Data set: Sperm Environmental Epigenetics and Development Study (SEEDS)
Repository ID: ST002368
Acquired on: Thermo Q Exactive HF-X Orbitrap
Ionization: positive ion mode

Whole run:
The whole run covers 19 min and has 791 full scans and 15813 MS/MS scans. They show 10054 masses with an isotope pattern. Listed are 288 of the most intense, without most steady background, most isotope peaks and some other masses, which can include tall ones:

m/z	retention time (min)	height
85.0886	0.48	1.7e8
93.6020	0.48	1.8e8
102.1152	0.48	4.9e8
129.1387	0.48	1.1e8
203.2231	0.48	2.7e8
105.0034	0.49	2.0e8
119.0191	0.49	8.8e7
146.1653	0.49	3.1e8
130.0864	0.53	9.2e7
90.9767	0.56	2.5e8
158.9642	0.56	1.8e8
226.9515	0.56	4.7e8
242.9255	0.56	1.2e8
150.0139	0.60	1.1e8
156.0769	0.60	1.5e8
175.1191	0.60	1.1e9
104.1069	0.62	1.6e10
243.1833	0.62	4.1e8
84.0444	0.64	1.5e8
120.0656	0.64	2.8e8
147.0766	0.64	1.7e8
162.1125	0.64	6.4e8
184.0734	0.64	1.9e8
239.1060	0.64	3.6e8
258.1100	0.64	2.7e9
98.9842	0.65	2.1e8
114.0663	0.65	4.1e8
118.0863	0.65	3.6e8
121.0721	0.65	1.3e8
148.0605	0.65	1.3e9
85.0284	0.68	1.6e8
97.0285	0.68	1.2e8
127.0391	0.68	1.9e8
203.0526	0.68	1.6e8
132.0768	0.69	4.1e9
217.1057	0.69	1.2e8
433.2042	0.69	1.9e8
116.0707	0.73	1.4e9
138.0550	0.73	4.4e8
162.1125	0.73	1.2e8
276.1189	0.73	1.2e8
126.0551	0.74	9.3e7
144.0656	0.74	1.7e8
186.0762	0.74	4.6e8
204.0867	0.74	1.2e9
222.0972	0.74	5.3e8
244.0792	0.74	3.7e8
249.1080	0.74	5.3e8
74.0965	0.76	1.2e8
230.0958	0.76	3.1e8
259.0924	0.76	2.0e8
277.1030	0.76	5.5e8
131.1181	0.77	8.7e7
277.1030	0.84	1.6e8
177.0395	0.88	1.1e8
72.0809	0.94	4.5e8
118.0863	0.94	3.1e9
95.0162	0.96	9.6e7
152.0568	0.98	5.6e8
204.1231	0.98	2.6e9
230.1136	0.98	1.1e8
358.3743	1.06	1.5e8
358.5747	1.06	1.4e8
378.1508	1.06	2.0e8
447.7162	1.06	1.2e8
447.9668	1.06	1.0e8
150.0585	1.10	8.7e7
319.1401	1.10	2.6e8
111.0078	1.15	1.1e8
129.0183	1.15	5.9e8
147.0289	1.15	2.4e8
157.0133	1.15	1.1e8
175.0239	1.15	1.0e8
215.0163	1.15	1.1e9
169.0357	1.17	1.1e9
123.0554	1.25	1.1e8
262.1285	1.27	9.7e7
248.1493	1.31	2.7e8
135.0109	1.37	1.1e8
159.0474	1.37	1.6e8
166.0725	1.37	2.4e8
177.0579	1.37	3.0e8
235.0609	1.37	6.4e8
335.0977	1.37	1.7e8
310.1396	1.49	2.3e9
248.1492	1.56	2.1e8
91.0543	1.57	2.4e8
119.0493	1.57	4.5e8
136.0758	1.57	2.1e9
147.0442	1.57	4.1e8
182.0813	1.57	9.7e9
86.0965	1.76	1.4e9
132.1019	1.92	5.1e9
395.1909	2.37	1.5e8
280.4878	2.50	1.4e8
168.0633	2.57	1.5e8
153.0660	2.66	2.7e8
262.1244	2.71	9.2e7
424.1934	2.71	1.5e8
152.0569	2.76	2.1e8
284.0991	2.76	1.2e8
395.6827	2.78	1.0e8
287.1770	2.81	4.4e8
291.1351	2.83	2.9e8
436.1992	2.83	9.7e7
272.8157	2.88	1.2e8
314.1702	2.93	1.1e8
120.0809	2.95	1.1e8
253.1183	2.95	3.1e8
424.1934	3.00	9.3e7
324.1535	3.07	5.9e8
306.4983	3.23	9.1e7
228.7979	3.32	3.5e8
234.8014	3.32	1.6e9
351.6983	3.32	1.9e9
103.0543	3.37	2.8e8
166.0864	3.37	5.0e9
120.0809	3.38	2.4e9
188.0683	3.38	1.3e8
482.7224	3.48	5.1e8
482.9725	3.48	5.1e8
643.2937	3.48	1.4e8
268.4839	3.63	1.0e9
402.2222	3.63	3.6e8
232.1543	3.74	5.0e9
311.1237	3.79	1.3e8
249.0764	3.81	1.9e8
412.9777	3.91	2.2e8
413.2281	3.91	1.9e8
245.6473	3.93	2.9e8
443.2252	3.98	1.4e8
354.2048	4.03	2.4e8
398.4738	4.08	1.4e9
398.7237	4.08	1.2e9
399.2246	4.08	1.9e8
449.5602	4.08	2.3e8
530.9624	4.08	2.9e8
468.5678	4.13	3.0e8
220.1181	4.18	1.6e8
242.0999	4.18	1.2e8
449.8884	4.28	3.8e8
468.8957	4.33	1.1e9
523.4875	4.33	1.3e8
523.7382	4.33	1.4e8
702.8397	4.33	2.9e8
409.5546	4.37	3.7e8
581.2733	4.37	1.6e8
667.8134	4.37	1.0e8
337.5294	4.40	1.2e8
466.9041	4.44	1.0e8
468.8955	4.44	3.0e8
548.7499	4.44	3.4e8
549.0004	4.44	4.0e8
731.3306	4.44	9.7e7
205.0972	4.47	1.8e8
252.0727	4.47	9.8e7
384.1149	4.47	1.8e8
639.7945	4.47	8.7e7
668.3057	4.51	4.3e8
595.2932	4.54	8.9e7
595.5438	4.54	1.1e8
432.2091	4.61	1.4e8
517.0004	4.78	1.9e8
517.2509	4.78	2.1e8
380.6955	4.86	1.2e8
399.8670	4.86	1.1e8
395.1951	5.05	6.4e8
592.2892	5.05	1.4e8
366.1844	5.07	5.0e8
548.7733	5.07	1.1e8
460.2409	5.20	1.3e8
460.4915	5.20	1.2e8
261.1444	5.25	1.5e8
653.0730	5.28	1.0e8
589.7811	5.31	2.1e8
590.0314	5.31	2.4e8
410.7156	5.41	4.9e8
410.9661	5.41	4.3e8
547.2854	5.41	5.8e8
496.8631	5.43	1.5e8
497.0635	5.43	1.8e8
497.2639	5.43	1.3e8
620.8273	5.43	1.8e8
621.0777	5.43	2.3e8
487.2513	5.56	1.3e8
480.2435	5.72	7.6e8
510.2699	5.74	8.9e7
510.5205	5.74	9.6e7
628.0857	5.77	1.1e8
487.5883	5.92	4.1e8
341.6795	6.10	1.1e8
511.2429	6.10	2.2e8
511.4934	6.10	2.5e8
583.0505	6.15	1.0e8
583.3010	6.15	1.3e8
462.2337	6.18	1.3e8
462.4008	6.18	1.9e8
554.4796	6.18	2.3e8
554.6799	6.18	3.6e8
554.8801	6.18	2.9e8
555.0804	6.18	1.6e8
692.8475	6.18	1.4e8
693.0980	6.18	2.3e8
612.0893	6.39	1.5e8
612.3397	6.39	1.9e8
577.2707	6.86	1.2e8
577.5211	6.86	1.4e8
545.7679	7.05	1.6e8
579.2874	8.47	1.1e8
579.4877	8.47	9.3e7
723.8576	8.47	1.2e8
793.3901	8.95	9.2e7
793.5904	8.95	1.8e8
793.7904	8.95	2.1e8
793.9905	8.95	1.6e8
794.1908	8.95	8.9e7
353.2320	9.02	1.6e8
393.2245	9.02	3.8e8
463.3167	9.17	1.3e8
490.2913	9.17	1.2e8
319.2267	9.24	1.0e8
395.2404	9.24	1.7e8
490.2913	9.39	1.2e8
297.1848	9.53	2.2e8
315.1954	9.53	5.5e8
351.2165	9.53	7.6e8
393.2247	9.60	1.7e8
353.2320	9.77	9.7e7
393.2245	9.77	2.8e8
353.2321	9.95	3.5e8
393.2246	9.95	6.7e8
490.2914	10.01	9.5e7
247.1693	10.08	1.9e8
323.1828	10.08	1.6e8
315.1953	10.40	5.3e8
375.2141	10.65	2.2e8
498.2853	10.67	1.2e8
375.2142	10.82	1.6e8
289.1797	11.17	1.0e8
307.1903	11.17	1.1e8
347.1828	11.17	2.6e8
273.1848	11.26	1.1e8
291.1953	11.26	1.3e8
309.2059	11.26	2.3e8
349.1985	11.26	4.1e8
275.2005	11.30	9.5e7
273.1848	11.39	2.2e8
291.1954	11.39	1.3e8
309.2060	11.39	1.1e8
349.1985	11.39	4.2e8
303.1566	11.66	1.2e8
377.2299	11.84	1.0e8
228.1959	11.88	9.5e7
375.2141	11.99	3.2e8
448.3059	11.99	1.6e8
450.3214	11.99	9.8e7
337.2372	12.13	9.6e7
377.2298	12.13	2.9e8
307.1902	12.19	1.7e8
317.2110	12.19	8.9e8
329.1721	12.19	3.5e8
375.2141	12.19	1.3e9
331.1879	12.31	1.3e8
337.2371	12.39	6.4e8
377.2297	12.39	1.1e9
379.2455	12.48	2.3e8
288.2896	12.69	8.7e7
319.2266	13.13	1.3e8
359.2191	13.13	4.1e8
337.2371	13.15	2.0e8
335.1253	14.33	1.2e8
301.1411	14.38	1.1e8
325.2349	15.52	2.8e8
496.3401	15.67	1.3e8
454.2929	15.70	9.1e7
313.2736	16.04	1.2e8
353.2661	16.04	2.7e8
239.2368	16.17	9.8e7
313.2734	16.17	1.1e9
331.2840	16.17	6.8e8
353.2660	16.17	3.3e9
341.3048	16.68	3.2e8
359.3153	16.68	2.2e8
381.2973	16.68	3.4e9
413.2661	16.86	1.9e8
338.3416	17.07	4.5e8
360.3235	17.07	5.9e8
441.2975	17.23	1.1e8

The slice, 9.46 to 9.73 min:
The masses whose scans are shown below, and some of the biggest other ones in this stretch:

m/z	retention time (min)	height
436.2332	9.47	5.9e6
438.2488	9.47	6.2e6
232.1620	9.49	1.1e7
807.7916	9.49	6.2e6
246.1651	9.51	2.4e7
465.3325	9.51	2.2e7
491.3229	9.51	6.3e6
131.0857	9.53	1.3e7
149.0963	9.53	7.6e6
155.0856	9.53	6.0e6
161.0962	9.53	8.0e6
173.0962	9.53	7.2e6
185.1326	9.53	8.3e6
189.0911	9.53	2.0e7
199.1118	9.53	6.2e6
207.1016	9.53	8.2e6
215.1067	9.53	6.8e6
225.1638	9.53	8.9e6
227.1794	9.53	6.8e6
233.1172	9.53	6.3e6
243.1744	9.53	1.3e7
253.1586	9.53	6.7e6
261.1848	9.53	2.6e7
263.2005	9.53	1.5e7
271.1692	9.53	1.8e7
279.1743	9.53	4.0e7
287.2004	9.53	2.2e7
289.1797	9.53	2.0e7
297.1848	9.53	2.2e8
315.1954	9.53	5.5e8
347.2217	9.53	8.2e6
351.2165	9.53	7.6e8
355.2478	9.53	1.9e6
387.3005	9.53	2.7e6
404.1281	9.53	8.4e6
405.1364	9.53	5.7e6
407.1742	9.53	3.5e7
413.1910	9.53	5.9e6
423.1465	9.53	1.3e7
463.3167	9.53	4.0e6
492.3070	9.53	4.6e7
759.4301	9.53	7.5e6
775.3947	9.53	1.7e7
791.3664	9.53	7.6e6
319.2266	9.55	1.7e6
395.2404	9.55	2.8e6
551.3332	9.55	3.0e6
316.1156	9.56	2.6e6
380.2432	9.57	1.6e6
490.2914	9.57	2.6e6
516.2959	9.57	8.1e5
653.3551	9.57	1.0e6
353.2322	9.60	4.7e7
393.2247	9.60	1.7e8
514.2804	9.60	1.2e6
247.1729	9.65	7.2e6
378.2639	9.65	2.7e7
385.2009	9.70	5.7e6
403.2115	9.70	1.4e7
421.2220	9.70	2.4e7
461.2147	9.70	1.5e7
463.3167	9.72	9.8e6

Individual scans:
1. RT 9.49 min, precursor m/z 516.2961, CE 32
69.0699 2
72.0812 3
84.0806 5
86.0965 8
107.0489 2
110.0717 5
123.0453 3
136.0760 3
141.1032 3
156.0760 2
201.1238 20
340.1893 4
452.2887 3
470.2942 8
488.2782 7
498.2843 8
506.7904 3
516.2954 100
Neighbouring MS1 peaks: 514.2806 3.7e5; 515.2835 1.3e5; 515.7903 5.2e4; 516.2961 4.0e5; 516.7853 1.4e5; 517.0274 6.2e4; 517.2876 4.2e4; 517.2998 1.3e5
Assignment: The ion is C29H42NO7+. A better scan would help confirm this.

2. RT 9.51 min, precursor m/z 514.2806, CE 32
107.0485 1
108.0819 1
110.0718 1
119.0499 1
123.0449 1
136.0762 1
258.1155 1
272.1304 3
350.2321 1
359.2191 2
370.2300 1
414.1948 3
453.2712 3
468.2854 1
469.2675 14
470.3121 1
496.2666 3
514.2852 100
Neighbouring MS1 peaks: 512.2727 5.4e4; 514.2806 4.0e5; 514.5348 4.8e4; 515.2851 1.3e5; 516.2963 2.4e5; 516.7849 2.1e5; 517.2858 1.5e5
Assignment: Small ions: 136.0762 C8H10NO+, 110.0718 C5H8N3+.

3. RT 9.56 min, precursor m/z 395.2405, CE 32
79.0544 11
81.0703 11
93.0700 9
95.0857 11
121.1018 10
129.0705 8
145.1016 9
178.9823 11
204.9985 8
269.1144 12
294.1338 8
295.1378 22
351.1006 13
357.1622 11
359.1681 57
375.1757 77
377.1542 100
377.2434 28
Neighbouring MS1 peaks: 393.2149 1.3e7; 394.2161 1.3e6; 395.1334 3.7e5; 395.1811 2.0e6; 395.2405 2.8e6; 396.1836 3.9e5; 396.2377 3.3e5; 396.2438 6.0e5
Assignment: Small ions: 145.1016 C11H13+, 129.0705 C10H9+, 121.1018 C9H13+, 95.0857 C7H11+, 93.0700 C7H9+, 81.0703 C6H9+, 79.0544 C6H7+.

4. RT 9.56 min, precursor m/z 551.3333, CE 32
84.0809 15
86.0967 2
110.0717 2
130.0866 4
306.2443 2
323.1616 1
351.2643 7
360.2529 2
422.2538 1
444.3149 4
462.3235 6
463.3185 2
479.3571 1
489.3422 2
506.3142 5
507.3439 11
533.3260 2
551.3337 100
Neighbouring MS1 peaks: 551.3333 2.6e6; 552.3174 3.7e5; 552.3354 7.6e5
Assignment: Precursor loses CO2 to 507.3439. Small ions: 130.0866 C6H12NO2+, 110.0717 C5H8N3+, 86.0967 C5H12N+, 84.0809 C5H10N+.

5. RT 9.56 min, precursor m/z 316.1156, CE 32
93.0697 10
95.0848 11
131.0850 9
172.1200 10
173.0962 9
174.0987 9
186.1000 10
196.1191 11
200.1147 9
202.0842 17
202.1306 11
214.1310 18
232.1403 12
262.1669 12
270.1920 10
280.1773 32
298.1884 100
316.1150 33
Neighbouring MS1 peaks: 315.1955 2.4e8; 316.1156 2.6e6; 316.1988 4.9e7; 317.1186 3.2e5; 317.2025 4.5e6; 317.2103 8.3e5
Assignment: The ion is C15H19NNaO5+. Another ion of the same compound would help confirm this. The spectrum may be mixed.

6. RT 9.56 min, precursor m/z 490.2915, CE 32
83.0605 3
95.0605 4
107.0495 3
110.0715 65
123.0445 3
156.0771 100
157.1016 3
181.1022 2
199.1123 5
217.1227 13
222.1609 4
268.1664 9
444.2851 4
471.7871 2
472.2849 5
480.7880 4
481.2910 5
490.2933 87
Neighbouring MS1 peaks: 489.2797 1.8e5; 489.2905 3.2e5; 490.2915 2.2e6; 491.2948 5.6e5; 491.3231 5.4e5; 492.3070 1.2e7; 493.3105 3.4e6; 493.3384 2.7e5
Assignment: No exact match. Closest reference: His-bMCA, CC(CCC(=O)NC(Cc1c[nH]cn1)C(=O)O)C1CCC2C3C(O)C(O)C4CC(O)CCC4(C)C3CCC12C ([M+H]+ 546.3538), shifted by -56.0626 (-C4H8). Likely C26H39N3O6, observed as [M+H]+. The scaffold is a hypothesis.
Peak formulas, by exact mass: 83.0605 = C4H7N2+; 95.0605 = C5H7N2+; 110.0715 = C5H8N3+; 156.0771 = C6H10N3O2+; 444.2851 = C25H38N3O4+ (loss of CH2O2); 490.2933 = C26H40N3O6+ precursor

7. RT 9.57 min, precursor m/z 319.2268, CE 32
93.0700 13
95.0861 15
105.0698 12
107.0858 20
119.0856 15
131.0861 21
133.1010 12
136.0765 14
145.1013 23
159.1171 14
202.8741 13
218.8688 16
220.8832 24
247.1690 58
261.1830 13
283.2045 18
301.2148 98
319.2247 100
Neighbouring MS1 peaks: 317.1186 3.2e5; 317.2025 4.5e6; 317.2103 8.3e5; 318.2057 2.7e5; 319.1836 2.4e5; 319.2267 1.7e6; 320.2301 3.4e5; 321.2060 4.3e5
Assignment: Small ions: 159.1171 C12H15+, 145.1013 C11H13+, 133.1010 C10H13+, 131.0861 C10H11+, 119.0856 C9H11+, 107.0858 C8H11+, 105.0698 C8H9+, 95.0861 C7H11+, 93.0700 C7H9+.

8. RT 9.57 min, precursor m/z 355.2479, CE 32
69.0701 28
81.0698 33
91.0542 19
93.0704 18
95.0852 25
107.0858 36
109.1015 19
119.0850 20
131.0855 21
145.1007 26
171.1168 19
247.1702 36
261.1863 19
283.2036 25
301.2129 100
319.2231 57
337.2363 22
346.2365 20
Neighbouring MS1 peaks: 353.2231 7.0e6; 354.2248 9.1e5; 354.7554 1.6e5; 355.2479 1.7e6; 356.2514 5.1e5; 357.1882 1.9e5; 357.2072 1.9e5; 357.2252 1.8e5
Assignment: Small ions: 131.0855 C10H11+, 109.1015 C8H13+, 107.0858 C8H11+, 95.0852 C7H11+, 93.0704 C7H9+, 91.0542 C7H7+, 81.0698 C6H9+, 69.0701 C5H9+.

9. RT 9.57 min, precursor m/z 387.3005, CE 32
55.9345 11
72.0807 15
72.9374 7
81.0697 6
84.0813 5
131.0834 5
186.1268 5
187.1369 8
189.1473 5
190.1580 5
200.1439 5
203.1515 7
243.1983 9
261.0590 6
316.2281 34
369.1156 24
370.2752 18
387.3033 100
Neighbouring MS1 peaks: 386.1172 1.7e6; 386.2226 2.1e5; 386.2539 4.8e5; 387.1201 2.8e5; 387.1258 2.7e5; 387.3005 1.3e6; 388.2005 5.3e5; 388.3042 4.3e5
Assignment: Ion formula probably C24H39N2O2+.

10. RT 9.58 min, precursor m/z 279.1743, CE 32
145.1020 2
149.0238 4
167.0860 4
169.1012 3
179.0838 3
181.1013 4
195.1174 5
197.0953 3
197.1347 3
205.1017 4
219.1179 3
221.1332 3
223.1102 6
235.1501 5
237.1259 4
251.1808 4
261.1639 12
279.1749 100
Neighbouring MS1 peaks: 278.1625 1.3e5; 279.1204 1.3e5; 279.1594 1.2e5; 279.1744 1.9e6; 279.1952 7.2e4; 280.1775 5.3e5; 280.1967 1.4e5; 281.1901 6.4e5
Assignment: A weak lead: FA 20:8, C20H24O2, [M+H-H2O]+. Estimated probability 0.53.
Peak formulas, by exact mass: 145.1020 = C11H13+; 167.0860 = C13H11+; 169.1012 = C13H13+; 181.1013 = C14H13+ (loss of C6H10O); 195.1174 = C15H15+ (loss of C5H8O); 197.0953 = C14H13O+ (loss of C6H10); 205.1017 = C16H13+ (loss of C4H10O); 219.1179 = C17H15+ (loss of C3H8O); 221.1332 = C17H17+ (loss of C3H6O); 261.1639 = C20H21+ (loss of H2O); 279.1749 = C20H23O+ precursor

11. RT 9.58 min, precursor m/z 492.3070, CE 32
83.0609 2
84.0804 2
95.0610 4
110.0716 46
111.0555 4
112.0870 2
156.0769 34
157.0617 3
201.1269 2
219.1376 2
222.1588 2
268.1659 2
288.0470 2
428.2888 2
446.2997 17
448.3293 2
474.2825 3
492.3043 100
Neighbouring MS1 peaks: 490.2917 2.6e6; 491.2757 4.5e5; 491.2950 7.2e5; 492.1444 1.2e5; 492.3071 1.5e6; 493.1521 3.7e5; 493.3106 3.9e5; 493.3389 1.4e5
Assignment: Small ions: 156.0769 C6H10N3O2+, 111.0555 C5H7N2O+, 110.0716 C5H8N3+, 95.0610 C5H7N2+.

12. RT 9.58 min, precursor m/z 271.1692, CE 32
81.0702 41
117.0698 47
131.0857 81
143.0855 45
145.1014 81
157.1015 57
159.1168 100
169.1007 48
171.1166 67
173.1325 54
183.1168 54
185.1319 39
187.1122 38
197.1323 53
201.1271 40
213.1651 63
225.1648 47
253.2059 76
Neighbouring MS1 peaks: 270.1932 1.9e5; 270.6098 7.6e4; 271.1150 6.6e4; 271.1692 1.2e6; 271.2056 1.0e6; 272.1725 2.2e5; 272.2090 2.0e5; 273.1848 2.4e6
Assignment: The ion is C18H23O2+. Estimated probability 0.99.
Peak formulas, by exact mass: 81.0702 = C6H9+; 117.0698 = C9H9+; 131.0857 = C10H11+; 143.0855 = C11H11+; 145.1014 = C11H13+; 157.1015 = C12H13+; 159.1168 = C12H15+; 169.1007 = C13H13+; 171.1166 = C13H15+; 173.1325 = C13H17+ (loss of C5H6O2); 183.1168 = C14H15+ (loss of C4H8O2); 185.1319 = C14H17+ (loss of C4H6O2); 187.1122 = C13H15O+ (loss of C5H8O); 197.1323 = C15H17+ (loss of C3H6O2); 201.1271 = C14H17O+ (loss of C4H6O); 225.1648 = C17H21+ (loss of CH2O2)

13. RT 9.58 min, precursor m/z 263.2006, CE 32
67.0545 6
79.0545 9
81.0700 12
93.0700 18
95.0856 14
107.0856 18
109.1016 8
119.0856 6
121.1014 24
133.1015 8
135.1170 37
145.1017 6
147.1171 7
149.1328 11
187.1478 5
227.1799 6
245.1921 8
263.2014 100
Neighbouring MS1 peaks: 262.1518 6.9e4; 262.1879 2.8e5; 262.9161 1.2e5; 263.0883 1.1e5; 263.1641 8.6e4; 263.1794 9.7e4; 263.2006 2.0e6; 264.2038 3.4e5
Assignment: The ion is C17H27O2+. Estimated probability 1.00.
Peak formulas, by exact mass: 67.0545 = C5H7+; 79.0545 = C6H7+; 81.0700 = C6H9+; 93.0700 = C7H9+; 95.0856 = C7H11+; 107.0856 = C8H11+; 109.1016 = C8H13+; 119.0856 = C9H11+; 121.1014 = C9H13+; 133.1015 = C10H13+; 135.1170 = C10H15+; 145.1017 = C11H13+; 147.1171 = C11H15+; 149.1328 = C11H17+; 187.1478 = C14H19+ (loss of C3H8O2); 227.1799 = C17H23+ (loss of 2 H2O); 263.2014 = C17H27O2+ precursor

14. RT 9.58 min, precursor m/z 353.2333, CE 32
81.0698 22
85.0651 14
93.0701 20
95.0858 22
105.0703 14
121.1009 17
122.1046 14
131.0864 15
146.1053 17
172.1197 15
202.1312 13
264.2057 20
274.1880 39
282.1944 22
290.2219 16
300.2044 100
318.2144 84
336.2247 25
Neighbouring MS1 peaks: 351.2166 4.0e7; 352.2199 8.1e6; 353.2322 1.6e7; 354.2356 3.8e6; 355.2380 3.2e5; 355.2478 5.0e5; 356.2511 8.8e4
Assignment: Small ions: 121.1009 C9H13+, 105.0703 C8H9+, 95.0858 C7H11+, 93.0701 C7H9+, 85.0651 C5H9O+, 81.0698 C6H9+.

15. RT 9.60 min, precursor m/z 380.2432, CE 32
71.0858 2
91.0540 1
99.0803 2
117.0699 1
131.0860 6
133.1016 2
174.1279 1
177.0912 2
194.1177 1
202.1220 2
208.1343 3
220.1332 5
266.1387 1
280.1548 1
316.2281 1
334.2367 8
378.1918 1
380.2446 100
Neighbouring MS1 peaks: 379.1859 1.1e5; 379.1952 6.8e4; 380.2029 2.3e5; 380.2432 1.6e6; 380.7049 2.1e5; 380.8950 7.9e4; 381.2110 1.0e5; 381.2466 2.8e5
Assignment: Likely formula C21H33NO5 ([M+H]+, ion C21H34NO5+). Estimated probability 0.83.
Peak formulas, by exact mass: 71.0858 = C5H11+; 91.0540 = C7H7+; 99.0803 = C6H11O+; 117.0699 = C9H9+; 131.0860 = C10H11+; 133.1016 = C10H13+; 174.1279 = C12H16N+; 177.0912 = C11H13O2+; 194.1177 = C11H16NO2+; 202.1220 = C13H16NO+; 208.1343 = C12H18NO2+; 220.1332 = C13H18NO2+; 266.1387 = C14H20NO4+; 280.1548 = C15H22NO4+; 316.2281 = C20H30NO2+ (loss of CH2O2 + H2O); 380.2446 = C21H34NO5+ precursor

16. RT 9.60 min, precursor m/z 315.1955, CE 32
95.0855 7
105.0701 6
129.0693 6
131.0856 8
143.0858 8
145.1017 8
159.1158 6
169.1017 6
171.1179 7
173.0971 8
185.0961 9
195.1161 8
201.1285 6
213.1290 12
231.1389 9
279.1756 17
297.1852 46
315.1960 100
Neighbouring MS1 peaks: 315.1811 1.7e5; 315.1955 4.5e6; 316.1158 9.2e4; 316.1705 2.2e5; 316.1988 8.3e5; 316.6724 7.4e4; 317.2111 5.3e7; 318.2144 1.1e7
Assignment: Level 3: related to the [M+H]+ ion of Dydrogesterone, CC(=O)C1CCC2C3=CC=C4CC(=O)CCC4(C)C3CCC12C, with +O -CH2 (+1.9793 Da). Ion C20H27O3+, neutral C20H26O3. The link is tentative.
Peak formulas, by exact mass: 95.0855 = C7H11+; 105.0701 = C8H9+; 131.0856 = C10H11+; 143.0858 = C11H11+; 145.1017 = C11H13+; 169.1017 = C13H13+; 171.1179 = C13H15+; 173.0971 = C12H13O+; 185.0961 = C13H13O+; 195.1161 = C15H15+; 231.1389 = C15H19O2+ (loss of C5H8O); 279.1756 = C20H23O+ (loss of 2 H2O); 297.1852 = C20H25O2+ (loss of H2O); 315.1960 = C20H27O3+ precursor

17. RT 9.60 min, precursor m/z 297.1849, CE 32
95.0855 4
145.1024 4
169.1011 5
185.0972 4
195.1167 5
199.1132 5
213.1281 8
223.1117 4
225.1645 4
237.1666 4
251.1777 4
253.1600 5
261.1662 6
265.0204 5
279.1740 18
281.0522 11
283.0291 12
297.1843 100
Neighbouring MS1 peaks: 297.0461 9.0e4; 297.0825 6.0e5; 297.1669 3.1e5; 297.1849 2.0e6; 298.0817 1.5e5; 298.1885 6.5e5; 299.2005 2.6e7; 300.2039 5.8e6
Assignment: Elutes with scan 10, and together they fit one molecule, C20H24O2, as [M+H-H2O]+ there and [M+H]+ here. So this ion is probably C20H25O2+.
Peak formulas, by exact mass: 95.0855 = C7H11+; 169.1011 = C13H13+; 185.0972 = C13H13O+; 195.1167 = C15H15+; 213.1281 = C15H17O+ (loss of C5H8O); 223.1117 = C16H15O+ (loss of C4H10O); 225.1645 = C17H21+ (loss of C3H4O2); 279.1740 = C20H23O+ (loss of H2O); 297.1843 = C20H25O2+ precursor

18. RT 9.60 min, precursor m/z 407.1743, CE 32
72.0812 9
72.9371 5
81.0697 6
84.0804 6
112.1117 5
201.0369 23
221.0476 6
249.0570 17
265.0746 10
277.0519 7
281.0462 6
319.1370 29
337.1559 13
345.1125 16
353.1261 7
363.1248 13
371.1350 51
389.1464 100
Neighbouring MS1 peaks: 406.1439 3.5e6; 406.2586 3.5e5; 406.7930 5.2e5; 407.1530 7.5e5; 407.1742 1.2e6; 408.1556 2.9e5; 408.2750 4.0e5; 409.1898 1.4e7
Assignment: Small ions: 112.1117 C7H14N+, 84.0804 C5H10N+, 81.0697 C6H9+, 72.0812 C4H10N+. The spectrum may be mixed.

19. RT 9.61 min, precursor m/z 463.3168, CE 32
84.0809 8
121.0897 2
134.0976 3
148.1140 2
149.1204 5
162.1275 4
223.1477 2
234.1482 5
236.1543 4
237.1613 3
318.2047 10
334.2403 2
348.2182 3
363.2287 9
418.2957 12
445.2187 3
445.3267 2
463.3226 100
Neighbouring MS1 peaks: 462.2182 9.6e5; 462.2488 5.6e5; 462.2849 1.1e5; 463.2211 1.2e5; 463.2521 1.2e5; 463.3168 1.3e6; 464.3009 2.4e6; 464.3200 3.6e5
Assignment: Precursor loses CH3NO to 418.2957. Small ions: 162.1275 C11H16N+, 84.0809 C5H10N+.

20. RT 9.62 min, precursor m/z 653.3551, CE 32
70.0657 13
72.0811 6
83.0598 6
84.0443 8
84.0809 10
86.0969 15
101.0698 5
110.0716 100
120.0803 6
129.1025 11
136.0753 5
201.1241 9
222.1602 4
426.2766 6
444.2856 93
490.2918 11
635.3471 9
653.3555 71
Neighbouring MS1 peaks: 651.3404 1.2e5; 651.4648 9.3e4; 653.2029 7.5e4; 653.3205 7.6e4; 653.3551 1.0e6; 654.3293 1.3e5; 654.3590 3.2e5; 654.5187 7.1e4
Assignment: Small ions: 129.1025 C6H13N2O+, 110.0716 C5H8N3+, 86.0969 C5H12N+, 84.0809 C5H10N+, 84.0443 C4H6NO+, 72.0811 C4H10N+, 70.0657 C4H8N+.

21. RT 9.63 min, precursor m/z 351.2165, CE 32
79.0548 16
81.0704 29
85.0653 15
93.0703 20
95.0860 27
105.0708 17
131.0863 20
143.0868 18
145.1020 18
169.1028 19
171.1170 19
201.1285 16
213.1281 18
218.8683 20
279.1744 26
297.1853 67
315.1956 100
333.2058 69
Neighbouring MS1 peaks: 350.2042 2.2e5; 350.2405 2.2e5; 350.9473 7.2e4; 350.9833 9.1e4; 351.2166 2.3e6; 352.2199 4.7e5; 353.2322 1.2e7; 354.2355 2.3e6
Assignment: Likely formula C20H30O5 ([M+H]+, ion C20H31O5+). Estimated probability 0.73.
Peak formulas, by exact mass: 79.0548 = C6H7+; 81.0704 = C6H9+; 85.0653 = C5H9O+; 93.0703 = C7H9+; 95.0860 = C7H11+; 105.0708 = C8H9+; 131.0863 = C10H11+; 145.1020 = C11H13+; 171.1170 = C13H15+; 201.1285 = C14H17O+; 279.1744 = C20H23O+; 297.1853 = C20H25O2+ (loss of 3 H2O); 315.1956 = C20H27O3+ (loss of 2 H2O); 333.2058 = C20H29O4+ (loss of H2O)

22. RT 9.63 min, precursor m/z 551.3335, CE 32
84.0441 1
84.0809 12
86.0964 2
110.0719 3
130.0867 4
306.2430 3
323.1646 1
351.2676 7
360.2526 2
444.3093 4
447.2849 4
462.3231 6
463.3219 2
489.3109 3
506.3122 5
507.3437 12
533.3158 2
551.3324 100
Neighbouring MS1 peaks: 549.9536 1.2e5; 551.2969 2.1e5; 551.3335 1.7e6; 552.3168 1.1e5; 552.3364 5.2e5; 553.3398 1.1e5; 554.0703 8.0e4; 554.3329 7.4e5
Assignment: Precursor loses CO2 to 507.3437, CH3NO to 506.3122. Small ions: 130.0867 C6H12NO2+, 86.0964 C5H12N+, 84.0809 C5H10N+, 84.0441 C4H6NO+.

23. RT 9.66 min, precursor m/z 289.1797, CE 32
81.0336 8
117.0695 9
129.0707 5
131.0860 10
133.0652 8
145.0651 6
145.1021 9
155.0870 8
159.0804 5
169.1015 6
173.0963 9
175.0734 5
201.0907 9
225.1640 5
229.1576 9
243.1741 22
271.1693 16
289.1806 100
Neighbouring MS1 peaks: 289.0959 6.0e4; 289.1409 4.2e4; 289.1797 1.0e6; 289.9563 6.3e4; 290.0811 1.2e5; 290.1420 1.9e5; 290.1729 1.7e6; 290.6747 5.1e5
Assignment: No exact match. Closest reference: Prostaglandin E2, CCCCCC(O)C=CC1C(O)CC(=O)C1CC=CCCCC(=O)O ([M+H-2H2O]+ 317.2111), shifted by -28.0313 (-C2H4). Ion formula C18H25O3+. The scaffold is a hypothesis.
Peak formulas, by exact mass: 117.0695 = C9H9+; 129.0707 = C10H9+; 131.0860 = C10H11+; 133.0652 = C9H9O+; 145.0651 = C10H9O+; 145.1021 = C11H13+; 159.0804 = C11H11O+; 169.1015 = C13H13+; 173.0963 = C12H13O+; 225.1640 = C17H21+ (loss of CH2O2 + H2O); 243.1741 = C17H23O+ (loss of CH2O2); 271.1693 = C18H23O2+ (loss of H2O); 289.1806 = C18H25O3+ precursor

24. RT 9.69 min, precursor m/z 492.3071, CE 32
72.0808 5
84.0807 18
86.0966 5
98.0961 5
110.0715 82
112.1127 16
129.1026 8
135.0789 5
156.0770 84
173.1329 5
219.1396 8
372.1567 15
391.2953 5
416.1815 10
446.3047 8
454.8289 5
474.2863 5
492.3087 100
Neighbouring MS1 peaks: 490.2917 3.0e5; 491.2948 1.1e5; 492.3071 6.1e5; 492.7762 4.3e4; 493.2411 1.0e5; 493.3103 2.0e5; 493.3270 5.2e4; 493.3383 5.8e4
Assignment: Likely formula C26H41N3O6 ([M+H]+, ion C26H42N3O6+). Estimated probability 0.75.
Peak formulas, by exact mass: 72.0808 = C4H10N+; 84.0807 = C5H10N+; 86.0966 = C5H12N+; 98.0961 = C6H12N+; 110.0715 = C5H8N3+; 112.1127 = C7H14N+; 129.1026 = C6H13N2O+; 156.0770 = C6H10N3O2+; 173.1329 = C13H17+; 391.2953 = C23H39N2O3+; 492.3087 = C26H42N3O6+ precursor
Possible structures for C26H41N3O6 [M+H]+ (probability): 0.17 CCCCCC(O)C=CC1C(O)CC(=O)C1CCCCCCC(=O)NC(Cc1cnc[nH]1)C(=O)O (in silico); 0.83 none of these

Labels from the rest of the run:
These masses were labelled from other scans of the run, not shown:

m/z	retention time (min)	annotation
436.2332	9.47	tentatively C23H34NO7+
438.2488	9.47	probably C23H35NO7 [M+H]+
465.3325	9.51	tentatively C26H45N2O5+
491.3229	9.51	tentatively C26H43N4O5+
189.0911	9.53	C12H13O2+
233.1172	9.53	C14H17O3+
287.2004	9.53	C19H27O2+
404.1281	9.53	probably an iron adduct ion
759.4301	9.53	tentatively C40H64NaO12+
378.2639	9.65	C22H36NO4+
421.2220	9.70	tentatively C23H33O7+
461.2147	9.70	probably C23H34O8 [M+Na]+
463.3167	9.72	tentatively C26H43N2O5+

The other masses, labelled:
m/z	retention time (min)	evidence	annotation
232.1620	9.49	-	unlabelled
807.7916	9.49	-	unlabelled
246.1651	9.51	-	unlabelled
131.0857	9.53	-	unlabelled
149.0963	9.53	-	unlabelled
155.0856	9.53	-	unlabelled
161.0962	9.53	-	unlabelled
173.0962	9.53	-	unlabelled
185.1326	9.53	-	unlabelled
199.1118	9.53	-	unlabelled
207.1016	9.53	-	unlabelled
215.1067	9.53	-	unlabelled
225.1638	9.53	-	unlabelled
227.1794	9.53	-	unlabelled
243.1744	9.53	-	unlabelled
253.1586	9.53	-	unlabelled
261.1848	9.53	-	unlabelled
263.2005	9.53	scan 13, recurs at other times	C17H27O2+ (perhaps background, or a peak's tail)
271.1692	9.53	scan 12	C18H23O2+
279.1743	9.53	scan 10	tentatively FA 20:8, C20H24O2 [M+H-H2O]+
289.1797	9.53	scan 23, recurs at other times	C18H25O3+ (perhaps background, or a peak's tail)
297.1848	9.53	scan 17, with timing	probably [M+H]+ of the molecule that gives 279.1743 (tentatively FA 20:8)
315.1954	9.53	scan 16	probably C20H26O3 [M+H]+
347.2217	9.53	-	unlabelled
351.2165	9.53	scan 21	probably C20H30O5 [M+H]+
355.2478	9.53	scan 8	unlabelled
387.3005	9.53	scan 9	tentatively C24H39N2O2+
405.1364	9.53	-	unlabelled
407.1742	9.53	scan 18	unlabelled
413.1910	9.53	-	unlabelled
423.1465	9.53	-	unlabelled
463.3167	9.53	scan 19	unlabelled
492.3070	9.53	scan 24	probably C26H41N3O6 [M+H]+
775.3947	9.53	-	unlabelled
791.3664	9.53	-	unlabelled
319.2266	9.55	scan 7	unlabelled
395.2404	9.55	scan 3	unlabelled
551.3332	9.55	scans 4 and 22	unlabelled
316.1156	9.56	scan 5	probably C15H19NNaO5+ (the spectrum may be mixed)
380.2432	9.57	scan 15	probably C21H33NO5 [M+H]+
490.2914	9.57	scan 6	probably C26H39N3O6 [M+H]+
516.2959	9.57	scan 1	probably C29H42NO7+
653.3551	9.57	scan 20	unlabelled
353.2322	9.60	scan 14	unlabelled
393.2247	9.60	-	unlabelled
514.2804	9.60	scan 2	unlabelled
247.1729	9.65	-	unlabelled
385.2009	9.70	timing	probably [M+H-2H2O]+ of the molecule that gives 421.2220 (tentatively C23H32O7)
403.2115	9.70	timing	probably [M+H-H2O]+ of the molecule that gives 421.2220 (tentatively C23H32O7)

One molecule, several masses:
- At 9.53 min, 2 masses probably come from one molecule, tentatively FA 20:8 (C20H24O2): 279.1743 [M+H-H2O]+ and 297.1848 [M+H]+.
- At 9.70 min, 3 masses probably come from one molecule, C23H32O7: 421.2220 [M+H]+, 403.2115 [M+H-H2O]+ and 385.2009 [M+H-2H2O]+.